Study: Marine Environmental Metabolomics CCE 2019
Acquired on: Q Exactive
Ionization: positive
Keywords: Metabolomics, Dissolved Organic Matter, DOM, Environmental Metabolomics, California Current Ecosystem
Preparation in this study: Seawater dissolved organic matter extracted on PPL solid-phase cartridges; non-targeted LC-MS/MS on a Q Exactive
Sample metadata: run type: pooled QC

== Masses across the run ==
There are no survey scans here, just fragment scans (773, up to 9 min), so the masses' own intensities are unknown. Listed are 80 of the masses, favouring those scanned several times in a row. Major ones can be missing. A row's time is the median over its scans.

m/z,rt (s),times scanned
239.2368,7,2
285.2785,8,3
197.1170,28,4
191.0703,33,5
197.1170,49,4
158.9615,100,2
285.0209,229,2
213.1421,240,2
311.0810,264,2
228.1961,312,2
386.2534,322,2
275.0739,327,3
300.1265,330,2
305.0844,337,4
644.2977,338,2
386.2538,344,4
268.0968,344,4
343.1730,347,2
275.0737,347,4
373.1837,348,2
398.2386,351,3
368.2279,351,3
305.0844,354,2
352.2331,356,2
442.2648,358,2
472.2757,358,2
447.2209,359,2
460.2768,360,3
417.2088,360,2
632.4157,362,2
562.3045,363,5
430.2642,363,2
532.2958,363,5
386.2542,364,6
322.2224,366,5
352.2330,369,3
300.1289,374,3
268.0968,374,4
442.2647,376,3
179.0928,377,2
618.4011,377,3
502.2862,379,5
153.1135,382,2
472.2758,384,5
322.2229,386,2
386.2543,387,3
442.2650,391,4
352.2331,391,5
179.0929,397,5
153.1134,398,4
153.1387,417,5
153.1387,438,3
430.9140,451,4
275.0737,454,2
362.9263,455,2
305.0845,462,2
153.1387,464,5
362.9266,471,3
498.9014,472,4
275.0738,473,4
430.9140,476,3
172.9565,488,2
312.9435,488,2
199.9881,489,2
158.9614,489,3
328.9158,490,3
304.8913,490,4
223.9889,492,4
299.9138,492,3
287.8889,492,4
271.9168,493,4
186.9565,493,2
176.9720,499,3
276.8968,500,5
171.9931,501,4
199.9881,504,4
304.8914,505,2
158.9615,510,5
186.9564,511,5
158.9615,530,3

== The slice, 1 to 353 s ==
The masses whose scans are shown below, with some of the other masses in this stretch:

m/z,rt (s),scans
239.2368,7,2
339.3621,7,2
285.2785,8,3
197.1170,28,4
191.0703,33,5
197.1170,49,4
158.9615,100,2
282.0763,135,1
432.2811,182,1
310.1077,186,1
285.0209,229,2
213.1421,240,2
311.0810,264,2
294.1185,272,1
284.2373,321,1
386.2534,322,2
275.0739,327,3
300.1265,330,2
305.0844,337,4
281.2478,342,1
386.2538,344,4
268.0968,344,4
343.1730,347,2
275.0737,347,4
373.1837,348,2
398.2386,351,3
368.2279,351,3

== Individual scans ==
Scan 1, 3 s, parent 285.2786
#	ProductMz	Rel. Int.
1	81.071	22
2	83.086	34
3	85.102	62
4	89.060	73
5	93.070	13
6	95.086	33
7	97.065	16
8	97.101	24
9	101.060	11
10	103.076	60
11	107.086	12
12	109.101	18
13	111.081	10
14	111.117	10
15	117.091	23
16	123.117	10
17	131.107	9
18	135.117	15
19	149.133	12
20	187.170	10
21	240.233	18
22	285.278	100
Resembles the [M+H]+ spectrum of FA 14:0 (m/z 229.2162); the precursor differs by +C4H8. 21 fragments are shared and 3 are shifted. Formula C18H36O2, [M+H]+. Probably C4H8 more (longer chain); the site is not known. Treat the relationship as a lead only.
Peak formulas, by exact mass: 285.278 precursor; 187.170 C11H23O2+ (loss of C7H14); 149.133 C11H17+; 135.117 C10H15+; 131.107 C7H15O2+ (loss of C11H22); 117.091 C6H13O2+ (loss of C12H24); 111.117 C8H15+ (loss of C10H22O2); 111.081 C7H11O+; 109.101 C8H13+; 107.086 C8H11+; 103.076 C5H11O2+ (loss of C13H26); 101.060 C5H9O2+ (loss of C13H28); 97.101 C7H13+ (loss of C11H24O2); 97.065 C6H9O+; 95.086 C7H11+; 93.070 C7H9+; 85.102 C6H13+; 83.086 C6H11+; 81.071 C6H9+

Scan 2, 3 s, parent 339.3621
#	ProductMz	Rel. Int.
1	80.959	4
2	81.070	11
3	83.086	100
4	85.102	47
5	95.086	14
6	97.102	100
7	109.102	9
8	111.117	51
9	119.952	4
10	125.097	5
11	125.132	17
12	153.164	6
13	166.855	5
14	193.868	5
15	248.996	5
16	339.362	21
C23H47O+; most likely C23H46O as [M+H]+. No structure assigned.
Peak formulas, by exact mass: 339.362 precursor; 153.164 C11H21+ (loss of C12H26O); 125.132 C9H17+; 111.117 C8H15+; 109.102 C8H13+; 97.102 C7H13+; 95.086 C7H11+; 85.102 C6H13+; 83.086 C6H11+; 81.070 C6H9+

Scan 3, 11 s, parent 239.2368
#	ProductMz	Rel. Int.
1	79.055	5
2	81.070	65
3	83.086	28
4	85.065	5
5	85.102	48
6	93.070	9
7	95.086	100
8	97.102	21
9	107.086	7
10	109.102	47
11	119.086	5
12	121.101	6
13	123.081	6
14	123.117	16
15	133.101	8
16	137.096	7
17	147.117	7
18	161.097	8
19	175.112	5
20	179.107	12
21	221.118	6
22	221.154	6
Ion formula C16H31O+; adduct and structure open. Likely class: Fatty Acyls.
Peak formulas, by exact mass: 123.117 C9H15+ (loss of C7H16O); 121.101 C9H13+; 109.102 C8H13+ (loss of C8H18O); 107.086 C8H11+; 97.102 C7H13+ (loss of C9H18O); 95.086 C7H11+ (loss of C9H20O); 93.070 C7H9+; 85.102 C6H13+ (loss of C10H18O); 85.065 C5H9O+ (loss of C11H22); 83.086 C6H11+ (loss of C10H20O); 81.070 C6H9+ (loss of C10H22O); 79.055 C6H7+

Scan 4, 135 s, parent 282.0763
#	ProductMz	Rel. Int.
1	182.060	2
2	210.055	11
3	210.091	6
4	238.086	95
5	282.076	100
Ion formula C16H12NO4+; adduct and structure open.
Peak formulas, by exact mass: 282.076 precursor; 238.086 C15H12NO2+ (loss of CO2); 210.091 C14H12NO+ (loss of C2O3); 210.055 C13H8NO2+ (loss of C3H4O2)

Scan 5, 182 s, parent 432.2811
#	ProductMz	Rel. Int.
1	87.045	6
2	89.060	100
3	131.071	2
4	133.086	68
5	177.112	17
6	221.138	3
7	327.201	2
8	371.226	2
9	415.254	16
[M+NH4]+ of C18H38O10: Nonaethylene glycol, OCCOCCOCCOCCOCCOCCOCCOCCOCCO, or an isomer much like it. Likely class: Organooxygen compounds.
Ranked candidates for C18H38O10 [M+NH4]+: Nonaethylene glycol, OCCOCCOCCOCCOCCOCCOCCOCCOCCO, p=0.44; none of these, p=0.56
Peak formulas, by exact mass: 415.254 C18H39O10+ (loss of NH3); 177.112 C8H17O4+; 133.086 C6H13O3+; 89.060 C4H9O2+; 87.045 C4H7O2+

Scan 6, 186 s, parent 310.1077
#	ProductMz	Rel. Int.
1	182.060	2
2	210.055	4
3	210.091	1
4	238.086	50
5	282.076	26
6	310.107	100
Best ion formula, uncertain: C18H16NO4+.
Peak formulas, by exact mass: 310.107 precursor; 282.076 C16H12NO4+ (loss of C2H4); 238.086 C15H12NO2+ (loss of C3H4O2); 210.055 C13H8NO2+ (loss of C5H8O2)

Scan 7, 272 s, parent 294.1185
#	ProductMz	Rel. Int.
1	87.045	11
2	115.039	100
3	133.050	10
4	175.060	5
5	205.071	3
C11H20NO8+; most likely C11H16O8 as [M+NH4]+. No structure assigned.
Ranked candidates for C11H16O8 [M+NH4]+: CC(=O)OC(C)C(=O)OC(C)C(=O)OC(C)C(=O)O, p=0.16; CC(=O)OCOC(=O)CCCC(=O)OCOC(C)=O (in silico), p=0.05; 1,1,1-triacetyloxypropan-2-yl acetate, CC(=O)OC(C)C(OC(C)=O)(OC(C)=O)OC(C)=O, p=0.03; none of these, p=0.76
Peak formulas, by exact mass: 175.060 C7H11O5+ (loss of C4H9NO3); 133.050 C5H9O4+ (loss of C6H11NO4); 115.039 C5H7O3+ (loss of C6H13NO5); 87.045 C4H7O2+

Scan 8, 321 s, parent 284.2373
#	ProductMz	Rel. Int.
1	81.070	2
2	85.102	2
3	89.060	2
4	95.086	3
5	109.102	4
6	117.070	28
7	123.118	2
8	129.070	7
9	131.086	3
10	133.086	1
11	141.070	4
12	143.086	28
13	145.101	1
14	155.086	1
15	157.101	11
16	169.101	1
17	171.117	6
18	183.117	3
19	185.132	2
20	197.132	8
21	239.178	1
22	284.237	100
Ion formula C20H30N+; adduct and structure open.
Peak formulas, by exact mass: 284.237 precursor; 183.117 C14H15+ (loss of C6H15N); 171.117 C13H15+ (loss of C7H15N); 169.101 C13H13+ (loss of C7H17N); 157.101 C12H13+ (loss of C8H17N); 155.086 C12H11+ (loss of C8H19N); 145.101 C11H13+ (loss of C9H17N); 143.086 C11H11+ (loss of C9H19N); 141.070 C11H9+ (loss of C9H21N); 131.086 C10H11+ (loss of C10H19N); 129.070 C10H9+ (loss of C10H21N); 123.118 C9H15+ (loss of C11H15N); 117.070 C9H9+ (loss of C11H21N); 109.102 C8H13+ (loss of C12H17N); 95.086 C7H11+ (loss of C13H19N); 85.102 C6H13+ (loss of C14H17N); 81.070 C6H9+

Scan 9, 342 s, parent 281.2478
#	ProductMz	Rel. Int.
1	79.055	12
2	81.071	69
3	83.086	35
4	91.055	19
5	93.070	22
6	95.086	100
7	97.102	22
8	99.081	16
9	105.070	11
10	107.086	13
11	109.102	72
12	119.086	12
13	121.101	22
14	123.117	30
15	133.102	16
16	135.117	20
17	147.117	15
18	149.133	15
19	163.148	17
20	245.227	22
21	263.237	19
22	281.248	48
Ion formula C18H33O2+; adduct and structure open. Likely class: Fatty Acyls.
Peak formulas, by exact mass: 281.248 precursor; 263.237 C18H31O+ (loss of H2O); 245.227 C18H29+ (loss of 2 H2O); 163.148 C12H19+ (loss of C6H14O2); 149.133 C11H17+ (loss of C7H16O2); 147.117 C11H15+; 135.117 C10H15+ (loss of C8H18O2); 133.102 C10H13+; 123.117 C9H15+ (loss of C9H18O2); 121.101 C9H13+ (loss of C9H20O2); 119.086 C9H11+; 109.102 C8H13+ (loss of C10H20O2); 107.086 C8H11+ (loss of C10H22O2); 105.070 C8H9+; 99.081 C6H11O+ (loss of C12H22O); 97.102 C7H13+ (loss of C11H20O2); 95.086 C7H11+ (loss of C11H22O2); 93.070 C7H9+ (loss of C11H24O2); 91.055 C7H7+; 83.086 C6H11+ (loss of C12H22O2); 81.071 C6H9+; 79.055 C6H7+

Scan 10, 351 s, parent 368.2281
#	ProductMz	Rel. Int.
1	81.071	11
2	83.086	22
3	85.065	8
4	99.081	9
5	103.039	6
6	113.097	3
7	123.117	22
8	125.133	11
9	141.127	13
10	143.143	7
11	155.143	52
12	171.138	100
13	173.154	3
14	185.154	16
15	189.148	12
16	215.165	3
C16H34NO8+; most likely C16H30O8 as [M+NH4]+. No structure assigned.
Peak formulas, by exact mass: 189.148 C10H21O3+ (loss of C6H13NO5); 185.154 C11H21O2+ (loss of C5H13NO6); 171.138 C10H19O2+ (loss of C6H15NO6); 155.143 C10H19O+; 143.143 C9H19O+; 141.127 C9H17O+; 125.133 C9H17+; 123.117 C9H15+; 103.039 C4H7O3+; 99.081 C6H11O+; 85.065 C5H9O+; 83.086 C6H11+; 81.071 C6H9+

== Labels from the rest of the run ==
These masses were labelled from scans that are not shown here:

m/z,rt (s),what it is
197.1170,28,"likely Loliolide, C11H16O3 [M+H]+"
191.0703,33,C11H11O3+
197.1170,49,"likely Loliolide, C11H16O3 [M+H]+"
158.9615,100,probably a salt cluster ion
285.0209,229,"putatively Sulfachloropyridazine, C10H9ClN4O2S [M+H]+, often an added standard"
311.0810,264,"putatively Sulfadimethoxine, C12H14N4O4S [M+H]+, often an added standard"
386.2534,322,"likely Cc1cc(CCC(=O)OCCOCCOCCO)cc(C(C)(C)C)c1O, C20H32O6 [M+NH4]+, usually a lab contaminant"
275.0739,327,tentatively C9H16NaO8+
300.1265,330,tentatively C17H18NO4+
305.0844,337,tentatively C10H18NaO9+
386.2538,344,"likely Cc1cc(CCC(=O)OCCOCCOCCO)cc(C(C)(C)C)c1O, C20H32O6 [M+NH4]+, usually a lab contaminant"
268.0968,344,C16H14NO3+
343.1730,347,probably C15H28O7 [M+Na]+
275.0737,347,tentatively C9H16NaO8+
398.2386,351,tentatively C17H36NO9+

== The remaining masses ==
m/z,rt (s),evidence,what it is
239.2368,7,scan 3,C16H31O+
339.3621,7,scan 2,probably C23H46O [M+H]+
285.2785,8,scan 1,probably C18H36O2 [M+H]+
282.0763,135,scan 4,C16H12NO4+
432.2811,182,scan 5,"Nonaethylene glycol or an isomer, C18H38O10 [M+NH4]+, usually a lab contaminant"
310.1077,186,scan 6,tentatively C18H16NO4+
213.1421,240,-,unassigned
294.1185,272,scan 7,probably C11H16O8 [M+NH4]+
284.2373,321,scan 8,C20H30N+
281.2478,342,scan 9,C18H33O2+
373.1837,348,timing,probably [M+Na]+ of the molecule that gives 368.2279 (C16H30O8)
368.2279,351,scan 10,probably C16H30O8 [M+NH4]+

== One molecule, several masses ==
- At 351 s, 2 masses probably come from one molecule, C16H30O8: 368.2279 [M+NH4]+ and 373.1837 [M+Na]+.